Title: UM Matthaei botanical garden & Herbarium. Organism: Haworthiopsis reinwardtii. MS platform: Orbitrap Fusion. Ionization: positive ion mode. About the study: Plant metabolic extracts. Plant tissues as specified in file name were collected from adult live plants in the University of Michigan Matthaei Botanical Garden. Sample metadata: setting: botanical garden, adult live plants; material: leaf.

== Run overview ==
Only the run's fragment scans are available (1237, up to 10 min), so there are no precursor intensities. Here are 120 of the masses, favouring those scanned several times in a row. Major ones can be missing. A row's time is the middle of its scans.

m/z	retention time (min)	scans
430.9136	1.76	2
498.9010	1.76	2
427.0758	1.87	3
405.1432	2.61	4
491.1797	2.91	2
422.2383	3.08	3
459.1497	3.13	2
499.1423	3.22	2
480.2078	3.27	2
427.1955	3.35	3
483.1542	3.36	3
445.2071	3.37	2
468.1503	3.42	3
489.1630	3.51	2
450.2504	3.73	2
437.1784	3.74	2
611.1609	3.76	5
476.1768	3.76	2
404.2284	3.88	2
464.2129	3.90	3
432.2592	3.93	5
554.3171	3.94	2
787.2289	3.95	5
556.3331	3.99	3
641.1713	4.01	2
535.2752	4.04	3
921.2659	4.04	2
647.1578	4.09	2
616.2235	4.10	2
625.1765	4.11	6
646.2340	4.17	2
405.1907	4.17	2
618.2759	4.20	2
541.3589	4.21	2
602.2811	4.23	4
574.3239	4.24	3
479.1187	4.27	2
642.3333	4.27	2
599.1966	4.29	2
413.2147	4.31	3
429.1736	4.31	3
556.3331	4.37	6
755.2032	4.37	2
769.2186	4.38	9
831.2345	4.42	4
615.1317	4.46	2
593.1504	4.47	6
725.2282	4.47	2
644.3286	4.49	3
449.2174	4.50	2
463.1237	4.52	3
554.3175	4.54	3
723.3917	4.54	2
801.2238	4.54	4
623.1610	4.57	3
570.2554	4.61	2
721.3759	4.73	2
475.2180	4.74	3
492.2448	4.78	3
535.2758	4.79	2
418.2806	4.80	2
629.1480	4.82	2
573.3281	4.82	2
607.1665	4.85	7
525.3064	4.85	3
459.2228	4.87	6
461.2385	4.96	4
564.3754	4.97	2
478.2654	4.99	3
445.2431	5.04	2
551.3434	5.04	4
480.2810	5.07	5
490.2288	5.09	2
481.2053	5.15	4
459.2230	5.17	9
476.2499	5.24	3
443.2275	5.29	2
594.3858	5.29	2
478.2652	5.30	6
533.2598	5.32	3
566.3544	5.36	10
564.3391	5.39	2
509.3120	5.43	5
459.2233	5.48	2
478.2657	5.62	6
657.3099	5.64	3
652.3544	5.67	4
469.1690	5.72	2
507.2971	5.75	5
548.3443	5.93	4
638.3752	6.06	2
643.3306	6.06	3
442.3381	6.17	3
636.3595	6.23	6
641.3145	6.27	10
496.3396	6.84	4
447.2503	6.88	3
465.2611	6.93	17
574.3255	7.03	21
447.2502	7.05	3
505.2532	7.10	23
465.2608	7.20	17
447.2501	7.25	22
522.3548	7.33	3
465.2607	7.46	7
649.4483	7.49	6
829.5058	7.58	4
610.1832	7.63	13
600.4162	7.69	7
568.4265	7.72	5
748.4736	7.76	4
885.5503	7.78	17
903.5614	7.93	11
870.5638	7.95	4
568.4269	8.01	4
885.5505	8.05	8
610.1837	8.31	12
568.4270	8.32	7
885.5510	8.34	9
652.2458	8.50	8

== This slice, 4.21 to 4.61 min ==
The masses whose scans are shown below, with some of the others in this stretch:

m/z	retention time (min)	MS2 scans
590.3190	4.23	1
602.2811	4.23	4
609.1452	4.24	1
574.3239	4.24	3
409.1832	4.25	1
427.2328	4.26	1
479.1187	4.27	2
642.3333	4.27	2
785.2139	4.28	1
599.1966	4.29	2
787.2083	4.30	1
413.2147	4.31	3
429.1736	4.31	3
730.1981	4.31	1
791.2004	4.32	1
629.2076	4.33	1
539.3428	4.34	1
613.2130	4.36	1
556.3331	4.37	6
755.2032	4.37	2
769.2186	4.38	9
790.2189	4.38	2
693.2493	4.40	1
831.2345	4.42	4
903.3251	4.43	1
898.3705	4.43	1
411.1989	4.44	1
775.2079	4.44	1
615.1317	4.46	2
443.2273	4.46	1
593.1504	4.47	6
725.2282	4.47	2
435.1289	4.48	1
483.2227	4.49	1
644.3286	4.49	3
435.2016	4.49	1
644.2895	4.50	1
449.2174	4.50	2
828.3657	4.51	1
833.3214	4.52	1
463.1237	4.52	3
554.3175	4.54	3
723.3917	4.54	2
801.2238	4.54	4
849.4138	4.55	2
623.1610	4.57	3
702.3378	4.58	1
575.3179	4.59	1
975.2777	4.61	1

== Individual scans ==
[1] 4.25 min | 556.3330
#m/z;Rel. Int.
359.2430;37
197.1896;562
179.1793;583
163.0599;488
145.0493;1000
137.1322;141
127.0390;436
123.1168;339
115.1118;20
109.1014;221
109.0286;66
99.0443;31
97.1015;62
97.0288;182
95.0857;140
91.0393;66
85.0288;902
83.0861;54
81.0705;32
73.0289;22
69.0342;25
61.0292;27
[M+NH4]+ of C25H46O12; a weak lead is CC(CCC1C(C)CC(OC2OC(CO)C(O)C(O)C2O)CC1(C)C)OC1OC(CO)C(O)C(O)C1O or something close to it. (p = 0.51).
Peak assignments:
  197.1896: C13H25O+
  179.1793: C13H23+
  163.0599: C6H11O5+
  145.0493: C6H9O4+
  137.1322: C10H17+
  127.0390: C6H7O3+
  123.1168: C9H15+
  109.1014: C8H13+
  109.0286: C6H5O2+
  97.1015: C7H13+
  97.0288: C5H5O2+
  95.0857: C7H11+
  91.0393: C3H7O3+
  85.0288: C4H5O2+
  83.0861: C6H11+

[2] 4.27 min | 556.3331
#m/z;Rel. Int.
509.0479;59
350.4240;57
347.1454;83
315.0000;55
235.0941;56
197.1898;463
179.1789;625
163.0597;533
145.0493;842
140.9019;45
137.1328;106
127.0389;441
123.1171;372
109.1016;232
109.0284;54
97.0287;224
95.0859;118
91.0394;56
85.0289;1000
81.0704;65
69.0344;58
[M+NH4]+ of C25H46O12; a weak lead is CC(CCC1C(C)CC(OC2OC(CO)C(O)C(O)C2O)CC1(C)C)OC1OC(CO)C(O)C(O)C1O or something close to it. (p = 0.51).
Peak assignments:
  197.1898: C13H25O+
  179.1789: C13H23+
  163.0597: C6H11O5+
  145.0493: C6H9O4+
  137.1328: C10H17+
  127.0389: C6H7O3+
  123.1171: C9H15+
  109.1016: C8H13+
  109.0284: C6H5O2+
  97.0287: C5H5O2+
  95.0859: C7H11+
  91.0394: C3H7O3+
  85.0289: C4H5O2+
  81.0704: C6H9+
  69.0344: C4H5O+

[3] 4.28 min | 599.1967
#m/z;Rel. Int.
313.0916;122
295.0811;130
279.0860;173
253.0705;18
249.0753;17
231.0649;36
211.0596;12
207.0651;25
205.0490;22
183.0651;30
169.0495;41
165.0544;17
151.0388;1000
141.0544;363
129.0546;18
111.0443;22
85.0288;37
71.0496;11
Composition C27H35O15+; not identified further. (p = 0.99).
Peak assignments:
  313.0916: C14H17O8+
  295.0811: C14H15O7+
  279.0860: C14H15O6+
  169.0495: C8H9O4+
  151.0388: C8H7O3+
  141.0544: C7H9O3+

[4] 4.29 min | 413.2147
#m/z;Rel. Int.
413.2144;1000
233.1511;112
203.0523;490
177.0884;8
Composition C19H34NaO8+; not identified further. (p = 0.98).
Peak assignments:
  413.2144: precursor
  233.1511: C13H22NaO2+
  203.0523: C6H12NaO6+

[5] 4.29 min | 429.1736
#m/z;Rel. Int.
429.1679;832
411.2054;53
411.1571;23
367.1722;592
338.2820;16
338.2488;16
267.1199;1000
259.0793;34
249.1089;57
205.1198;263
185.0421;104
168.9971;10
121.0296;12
Ion C18H30NaO10+, likely [M+Na]+ of C18H30O10; structure open. (p = 0.98).
Peak assignments:
  367.1722: C17H28NaO7+
  267.1199: C12H20NaO5+
  249.1089: C12H18NaO4+
  205.1198: C11H18NaO2+
  185.0421: C6H10NaO5+

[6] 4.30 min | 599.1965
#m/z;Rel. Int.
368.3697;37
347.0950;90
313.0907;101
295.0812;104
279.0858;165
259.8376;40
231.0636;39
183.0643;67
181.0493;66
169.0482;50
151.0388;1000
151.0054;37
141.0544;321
Ion C27H35O15+, likely [M+H]+ of C27H34O15; structure open. (p = 0.94).
Peak assignments:
  313.0907: C14H17O8+
  295.0812: C14H15O7+
  279.0858: C14H15O6+
  181.0493: C9H9O4+
  151.0388: C8H7O3+
  141.0544: C7H9O3+

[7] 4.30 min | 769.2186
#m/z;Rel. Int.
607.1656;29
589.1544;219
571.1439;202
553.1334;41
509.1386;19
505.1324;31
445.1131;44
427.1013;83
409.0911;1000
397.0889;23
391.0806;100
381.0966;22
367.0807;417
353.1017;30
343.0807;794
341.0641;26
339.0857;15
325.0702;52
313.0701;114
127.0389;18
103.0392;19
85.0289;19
Ion C34H41O20+, likely [M+H]+ of C34H40O20; structure open. (p = 0.99).
Peak assignments:
  589.1544: C28H29O14+
  571.1439: C28H27O13+
  445.1131: C22H21O10+
  427.1013: C22H19O9+
  409.0911: C22H17O8+
  391.0806: C22H15O7+
  367.0807: C20H15O7+
  343.0807: C18H15O7+
  325.0702: C18H13O6+
  313.0701: C17H13O6+

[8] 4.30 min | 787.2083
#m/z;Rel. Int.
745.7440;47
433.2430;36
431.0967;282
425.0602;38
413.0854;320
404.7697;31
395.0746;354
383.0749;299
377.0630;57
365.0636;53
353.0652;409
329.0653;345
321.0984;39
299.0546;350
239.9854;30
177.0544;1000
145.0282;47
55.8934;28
[M+H]+ of C37H38O19: COc1cc(C=CC(=O)OCC2OC(OC3C(c4c(O)cc5oc(-c6ccc(O)c(O)c6)cc(=O)c5c4O)OC(CO)C(O)C3O)C(O)C(O)C2O)ccc1O, or an isomer much like it. (p = 0.96).
Chance of each structure for C37H38O19 [M+H]+:
  COc1cc(C=CC(=O)OCC2OC(OC3C(c4c(O)cc5oc(-c6ccc(O)c(O)c6)cc(=O)c5c4O)OC(CO)C(O)C3O)C(O)C(O)C2O)ccc1O 0.19
  7-O-(6-feruoylglucosyl)isoorientin, COc1cc(C=CC(=O)OCC2OC(Oc3cc4oc(-c5ccc(O)c(O)c5)cc(=O)c4c(O)c3C3OC(CO)C(O)C(O)C3O)C(O)C(O)C2O)ccc1O 0.08
  other 0.73
Peak assignments:
  431.0967: C21H19O10+
  413.0854: C21H17O9+
  395.0746: C21H15O8+
  383.0749: C20H15O8+
  353.0652: C19H13O7+
  329.0653: C17H13O7+
  299.0546: C16H11O6+
  177.0544: C10H9O3+
  145.0282: C9H5O2+

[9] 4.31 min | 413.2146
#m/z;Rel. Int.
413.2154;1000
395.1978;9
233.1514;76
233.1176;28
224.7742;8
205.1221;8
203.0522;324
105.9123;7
Ion formula probably C19H34NaO8+. (p = 0.85).
Chance of each structure for C19H34O8 [M+Na]+:
  7-Megastigmene-3,6,9-triol 9-glucoside, CC(C=CC1(O)C(C)CC(O)CC1(C)C)OC1OC(CO)C(O)C(O)C1O 0.05
  CC(C=CC1(C)CC(O)C(O)CC1(C)C)OC1OC(CO)C(O)C(O)C1O 0.05
  CC(C=CC1C(C)C(O)CCC1(C)CO)OC1OC(CO)C(O)C(O)C1O (in silico) 0.03
  other 0.87
Peak assignments:
  413.2154: precursor
  233.1514: C13H22NaO2+
  203.0522: C6H12NaO6+

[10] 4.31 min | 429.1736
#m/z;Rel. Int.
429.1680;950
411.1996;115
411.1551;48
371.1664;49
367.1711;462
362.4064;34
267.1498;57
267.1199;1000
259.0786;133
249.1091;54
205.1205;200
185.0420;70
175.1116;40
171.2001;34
Ion C18H30NaO10+, likely [M+Na]+ of C18H30O10; structure open. (p = 0.98).
Peak assignments:
  371.1664: C16H28NaO8+
  367.1711: C17H28NaO7+
  267.1199: C12H20NaO5+
  259.0786: C9H16NaO7+
  249.1091: C12H18NaO4+
  205.1205: C11H18NaO2+
  185.0420: C6H10NaO5+
  175.1116: C12H15O+

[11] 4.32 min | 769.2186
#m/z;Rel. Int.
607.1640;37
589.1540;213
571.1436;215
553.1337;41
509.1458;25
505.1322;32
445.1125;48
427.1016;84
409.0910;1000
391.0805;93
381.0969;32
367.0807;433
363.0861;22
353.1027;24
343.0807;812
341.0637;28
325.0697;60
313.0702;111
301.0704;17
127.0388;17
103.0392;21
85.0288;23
Ion C34H41O20+, likely [M+H]+ of C34H40O20; structure open. (p = 0.99).
Peak assignments:
  589.1540: C28H29O14+
  571.1436: C28H27O13+
  445.1125: C22H21O10+
  427.1016: C22H19O9+
  409.0910: C22H17O8+
  391.0805: C22H15O7+
  367.0807: C20H15O7+
  343.0807: C18H15O7+
  325.0697: C18H13O6+
  313.0702: C17H13O6+

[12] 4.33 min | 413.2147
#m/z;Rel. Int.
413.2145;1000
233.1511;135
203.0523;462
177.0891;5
Composition C19H34NaO8+; not identified further. (p = 0.98).
Peak assignments:
  413.2145: precursor
  233.1511: C13H22NaO2+
  203.0523: C6H12NaO6+

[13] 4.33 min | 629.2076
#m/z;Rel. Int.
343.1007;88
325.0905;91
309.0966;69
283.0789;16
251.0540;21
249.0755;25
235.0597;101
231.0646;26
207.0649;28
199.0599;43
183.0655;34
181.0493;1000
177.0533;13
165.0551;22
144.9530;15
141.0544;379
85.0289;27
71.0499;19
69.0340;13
Ion C28H37O16+, likely [M+H]+ of C28H36O16; structure open. (p = 0.99). Likely class: Tannins.
Chance of each structure for C28H36O16 [M+H]+:
  COc1cc(OC2OC(COC(=O)c3cc(OC)c(OC4OC(C)C(O)C(O)C4O)c(OC)c3)C(O)C(O)C2O)ccc1O 0.09
  COc1cc(O)cc(OC2OC(COC(=O)c3cc(OC)c(OC4OC(C)C(O)C(O)C4O)c(OC)c3)C(O)C(O)C2O)c1 (in silico) 0.08
  other 0.83
Peak assignments:
  325.0905: C15H17O8+
  309.0966: C15H17O7+
  235.0597: C12H11O5+
  199.0599: C9H11O5+
  181.0493: C9H9O4+
  141.0544: C7H9O3+

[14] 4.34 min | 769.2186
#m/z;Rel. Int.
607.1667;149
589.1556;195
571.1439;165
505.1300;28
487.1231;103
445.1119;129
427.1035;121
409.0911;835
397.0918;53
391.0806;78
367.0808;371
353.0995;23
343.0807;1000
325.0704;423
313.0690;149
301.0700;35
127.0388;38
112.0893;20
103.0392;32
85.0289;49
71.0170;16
Ion C34H41O20+, likely [M+H]+ of C34H40O20; structure open. (p = 0.99). Likely class: Flavonoids.
Peak assignments:
  607.1667: C28H31O15+
  589.1556: C28H29O14+
  571.1439: C28H27O13+
  487.1231: C24H23O11+
  445.1119: C22H21O10+
  427.1035: C22H19O9+
  409.0911: C22H17O8+
  397.0918: C21H17O8+
  391.0806: C22H15O7+
  367.0808: C20H15O7+
  343.0807: C18H15O7+
  325.0704: C18H13O6+
  85.0289: C4H5O2+

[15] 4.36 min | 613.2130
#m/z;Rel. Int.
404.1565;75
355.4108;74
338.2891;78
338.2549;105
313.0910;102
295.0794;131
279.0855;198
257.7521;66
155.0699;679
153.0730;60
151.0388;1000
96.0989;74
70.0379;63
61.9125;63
Ion formula probably C28H37O15+. (p = 0.89).
Peak assignments:
  313.0910: C14H17O8+
  279.0855: C14H15O6+
  155.0699: C8H11O3+
  151.0388: C8H7O3+

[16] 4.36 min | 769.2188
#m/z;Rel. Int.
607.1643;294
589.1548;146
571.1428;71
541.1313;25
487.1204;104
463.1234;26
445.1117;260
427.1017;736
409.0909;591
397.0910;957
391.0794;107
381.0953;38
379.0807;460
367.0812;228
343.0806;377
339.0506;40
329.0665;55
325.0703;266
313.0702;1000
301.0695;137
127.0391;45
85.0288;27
Ion C34H41O20+, likely [M+H]+ of C34H40O20; structure open. (p = 0.94). Likely class: Flavonoids.
Peak assignments:
  607.1643: C28H31O15+
  589.1548: C28H29O14+
  571.1428: C28H27O13+
  445.1117: C22H21O10+
  427.1017: C22H19O9+
  409.0909: C22H17O8+
  397.0910: C21H17O8+
  379.0807: C21H15O7+
  367.0812: C20H15O7+
  343.0806: C18H15O7+
  329.0665: C17H13O7+
  325.0703: C18H13O6+
  313.0702: C17H13O6+
  301.0695: C16H13O6+
  127.0391: C6H7O3+

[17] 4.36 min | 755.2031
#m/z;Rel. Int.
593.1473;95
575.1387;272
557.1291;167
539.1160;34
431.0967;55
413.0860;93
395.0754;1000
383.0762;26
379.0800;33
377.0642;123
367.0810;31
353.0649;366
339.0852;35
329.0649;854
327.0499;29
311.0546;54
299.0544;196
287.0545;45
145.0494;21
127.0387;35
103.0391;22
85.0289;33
Ion C33H39O20+, likely [M+H]+ of C33H38O20; structure open. (p = 0.84).
Peak assignments:
  575.1387: C27H27O14+
  557.1291: C27H25O13+
  431.0967: C21H19O10+
  413.0860: C21H17O9+
  395.0754: C21H15O8+
  377.0642: C21H13O7+
  353.0649: C19H13O7+
  329.0649: C17H13O7+
  311.0546: C17H11O6+
  299.0544: C16H11O6+
  287.0545: C15H11O6+

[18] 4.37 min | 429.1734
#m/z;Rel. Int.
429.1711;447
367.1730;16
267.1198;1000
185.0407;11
Ion formula probably C18H30NaO10+. (p = 0.62).
Peak assignments:
  429.1711: precursor
  267.1198: C12H20NaO5+

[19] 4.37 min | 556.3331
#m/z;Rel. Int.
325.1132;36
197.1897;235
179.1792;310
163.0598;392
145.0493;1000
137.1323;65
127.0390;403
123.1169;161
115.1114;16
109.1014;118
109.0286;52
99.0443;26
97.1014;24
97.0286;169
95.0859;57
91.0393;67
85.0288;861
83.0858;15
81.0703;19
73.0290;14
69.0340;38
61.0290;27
[M+NH4]+ of C25H46O12; a weak lead is CC(CCC1C(C)CC(OC2OC(CO)C(O)C(O)C2O)CC1(C)C)OC1OC(CO)C(O)C(O)C1O or something close to it. (p = 0.51).
Peak assignments:
  197.1897: C13H25O+
  179.1792: C13H23+
  163.0598: C6H11O5+
  145.0493: C6H9O4+
  137.1323: C10H17+
  127.0390: C6H7O3+
  123.1169: C9H15+
  109.1014: C8H13+
  109.0286: C6H5O2+
  97.0286: C5H5O2+
  95.0859: C7H11+
  91.0393: C3H7O3+
  85.0288: C4H5O2+

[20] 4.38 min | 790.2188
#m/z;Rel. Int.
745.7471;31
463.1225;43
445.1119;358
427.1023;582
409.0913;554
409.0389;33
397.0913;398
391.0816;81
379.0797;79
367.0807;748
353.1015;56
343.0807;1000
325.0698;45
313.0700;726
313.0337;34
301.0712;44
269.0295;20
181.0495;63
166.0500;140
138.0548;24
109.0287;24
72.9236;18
Ion C36H40NO19+, likely [M+H]+ of C36H39NO19; structure open. (p = 0.72). Likely class: Flavonoids.
Peak assignments:
  463.1225: C22H23O11+
  445.1119: C22H21O10+
  427.1023: C22H19O9+
  409.0913: C22H17O8+
  397.0913: C21H17O8+
  391.0816: C22H15O7+
  379.0797: C21H15O7+
  367.0807: C20H15O7+
  353.1015: C20H17O6+
  343.0807: C18H15O7+
  325.0698: C18H13O6+
  313.0700: C17H13O6+
  301.0712: C16H13O6+
  181.0495: C9H9O4+
  166.0500: C8H8NO3+

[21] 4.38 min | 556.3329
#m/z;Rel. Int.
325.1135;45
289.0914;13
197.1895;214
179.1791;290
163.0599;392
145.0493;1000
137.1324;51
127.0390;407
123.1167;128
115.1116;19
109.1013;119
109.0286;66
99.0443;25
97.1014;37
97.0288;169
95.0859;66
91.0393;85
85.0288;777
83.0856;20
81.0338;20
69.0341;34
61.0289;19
[M+NH4]+ of C25H46O12; a weak lead is CC(CCC1C(C)CC(OC2OC(CO)C(O)C(O)C2O)CC1(C)C)OC1OC(CO)C(O)C(O)C1O or something close to it. (p = 0.51).
Peak assignments:
  325.1135: C12H21O10+
  197.1895: C13H25O+
  179.1791: C13H23+
  163.0599: C6H11O5+
  145.0493: C6H9O4+
  137.1324: C10H17+
  127.0390: C6H7O3+
  123.1167: C9H15+
  109.1013: C8H13+
  109.0286: C6H5O2+
  97.0288: C5H5O2+
  95.0859: C7H11+
  91.0393: C3H7O3+
  85.0288: C4H5O2+

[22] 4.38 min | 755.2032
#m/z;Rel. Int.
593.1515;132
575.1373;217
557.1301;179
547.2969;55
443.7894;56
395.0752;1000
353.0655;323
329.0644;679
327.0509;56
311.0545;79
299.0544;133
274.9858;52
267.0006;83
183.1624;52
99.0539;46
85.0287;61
Ion C33H39O20+, likely [M+H]+ of C33H38O20; structure open. (p = 0.84).
Peak assignments:
  593.1515: C27H29O15+
  575.1373: C27H27O14+
  557.1301: C27H25O13+
  395.0752: C21H15O8+
  353.0655: C19H13O7+
  329.0644: C17H13O7+
  327.0509: C17H11O7+
  311.0545: C17H11O6+
  299.0544: C16H11O6+
  85.0287: C4H5O2+

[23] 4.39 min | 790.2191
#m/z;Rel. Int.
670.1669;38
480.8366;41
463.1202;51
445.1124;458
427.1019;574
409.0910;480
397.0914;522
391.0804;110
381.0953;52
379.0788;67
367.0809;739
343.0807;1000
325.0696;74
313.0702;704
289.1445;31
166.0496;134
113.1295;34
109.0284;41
Ion C36H40NO19+, likely [M+H]+ of C36H39NO19; structure open. (p = 0.72). Likely class: Flavonoids.
Peak assignments:
  445.1124: C22H21O10+
  427.1019: C22H19O9+
  409.0910: C22H17O8+
  397.0914: C21H17O8+
  391.0804: C22H15O7+
  381.0953: C21H17O7+
  367.0809: C20H15O7+
  343.0807: C18H15O7+
  325.0696: C18H13O6+
  313.0702: C17H13O6+
  166.0496: C8H8NO3+
  109.0284: C6H5O2+

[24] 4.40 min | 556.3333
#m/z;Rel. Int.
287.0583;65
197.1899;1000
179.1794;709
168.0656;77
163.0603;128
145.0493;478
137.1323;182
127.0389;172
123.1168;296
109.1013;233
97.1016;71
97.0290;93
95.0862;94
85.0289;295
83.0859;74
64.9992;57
[M+NH4]+ of C25H46O12; a weak lead is CC(CCC1C(C)CC(OC2OC(CO)C(O)C(O)C2O)CC1(C)C)OC1OC(CO)C(O)C(O)C1O or something close to it. (p = 0.51).
Peak assignments:
  197.1899: C13H25O+
  179.1794: C13H23+
  168.0656: C8H10NO3+
  163.0603: C6H11O5+
  145.0493: C6H9O4+
  137.1323: C10H17+
  127.0389: C6H7O3+
  123.1168: C9H15+
  109.1013: C8H13+
  97.1016: C7H13+
  97.0290: C5H5O2+
  95.0862: C7H11+
  85.0289: C4H5O2+
  83.0859: C6H11+

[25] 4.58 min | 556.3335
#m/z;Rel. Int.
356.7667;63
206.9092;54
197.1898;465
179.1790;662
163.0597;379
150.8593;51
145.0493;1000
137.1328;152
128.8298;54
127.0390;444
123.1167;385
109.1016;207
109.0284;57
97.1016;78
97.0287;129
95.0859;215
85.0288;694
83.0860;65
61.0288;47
[M+NH4]+ of C25H46O12; a weak lead is CC(CCC1C(C)CC(OC2OC(CO)C(O)C(O)C2O)CC1(C)C)OC1OC(CO)C(O)C(O)C1O or something close to it. (p = 0.51).
Peak assignments:
  197.1898: C13H25O+
  179.1790: C13H23+
  163.0597: C6H11O5+
  145.0493: C6H9O4+
  137.1328: C10H17+
  127.0390: C6H7O3+
  123.1167: C9H15+
  109.1016: C8H13+
  109.0284: C6H5O2+
  97.1016: C7H13+
  97.0287: C5H5O2+
  95.0859: C7H11+
  85.0288: C4H5O2+
  83.0860: C6H11+
  61.0288: C2H5O2+

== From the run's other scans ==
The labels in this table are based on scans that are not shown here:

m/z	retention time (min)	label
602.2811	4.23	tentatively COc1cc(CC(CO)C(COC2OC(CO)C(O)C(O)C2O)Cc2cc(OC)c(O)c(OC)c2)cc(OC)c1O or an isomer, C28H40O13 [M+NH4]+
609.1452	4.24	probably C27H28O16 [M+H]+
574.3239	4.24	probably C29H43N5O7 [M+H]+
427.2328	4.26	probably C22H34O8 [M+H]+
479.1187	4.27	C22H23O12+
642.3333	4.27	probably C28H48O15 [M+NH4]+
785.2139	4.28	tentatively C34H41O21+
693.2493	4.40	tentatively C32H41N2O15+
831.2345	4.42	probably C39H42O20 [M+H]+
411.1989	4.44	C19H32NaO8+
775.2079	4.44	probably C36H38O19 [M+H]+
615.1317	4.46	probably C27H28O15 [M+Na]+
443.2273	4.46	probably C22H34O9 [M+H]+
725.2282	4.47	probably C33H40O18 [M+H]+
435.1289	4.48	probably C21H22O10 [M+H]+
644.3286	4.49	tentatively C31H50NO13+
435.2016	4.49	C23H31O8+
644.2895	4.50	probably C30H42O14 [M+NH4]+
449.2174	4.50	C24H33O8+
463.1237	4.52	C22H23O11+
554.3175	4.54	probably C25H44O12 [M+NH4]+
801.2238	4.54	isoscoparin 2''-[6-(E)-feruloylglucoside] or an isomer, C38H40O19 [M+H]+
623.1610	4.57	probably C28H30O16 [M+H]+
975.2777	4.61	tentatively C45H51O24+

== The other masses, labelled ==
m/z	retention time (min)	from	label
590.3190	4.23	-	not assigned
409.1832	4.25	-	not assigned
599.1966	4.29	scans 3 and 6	probably C27H34O15 [M+H]+
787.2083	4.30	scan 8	COc1cc(C=CC(=O)OCC2OC(OC3C(c4c(O)cc5oc(-c6ccc(O)c(O)c6)cc(=O)c5c4O)OC(CO)C(O)C3O)C(O)C(O)C2O)ccc1O or an isomer, C37H38O19 [M+H]+
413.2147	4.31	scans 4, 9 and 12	C19H34NaO8+
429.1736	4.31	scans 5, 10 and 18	probably C18H30O10 [M+Na]+
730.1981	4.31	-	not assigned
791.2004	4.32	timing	probably [M+Na]+ of the molecule that gives 769.2186 (C34H40O20)
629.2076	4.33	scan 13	probably C28H36O16 [M+H]+
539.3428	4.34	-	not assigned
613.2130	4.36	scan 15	tentatively C28H37O15+
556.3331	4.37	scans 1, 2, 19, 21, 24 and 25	tentatively CC(CCC1C(C)CC(OC2OC(CO)C(O)C(O)C2O)CC1(C)C)OC1OC(CO)C(O)C(O)C1O or an isomer, C25H46O12 [M+NH4]+
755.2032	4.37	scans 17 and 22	probably C33H38O20 [M+H]+
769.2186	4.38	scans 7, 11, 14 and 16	probably C34H40O20 [M+H]+
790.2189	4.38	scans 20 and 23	probably C36H39NO19 [M+H]+
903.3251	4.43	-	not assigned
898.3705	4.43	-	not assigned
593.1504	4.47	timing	probably [M+H]+ of the molecule that gives 615.1317 (C27H28O15)
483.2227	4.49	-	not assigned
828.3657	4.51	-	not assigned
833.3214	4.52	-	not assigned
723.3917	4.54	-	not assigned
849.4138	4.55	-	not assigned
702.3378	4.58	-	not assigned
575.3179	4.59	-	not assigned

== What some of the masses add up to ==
- At 4.38 min, 2 masses probably come from one molecule, C34H40O20: 769.2186 [M+H]+ and 791.2004 [M+Na]+.
- At 4.46 min, 2 masses probably come from one molecule, C27H28O15: 615.1317 [M+Na]+ and 593.1504 [M+H]+.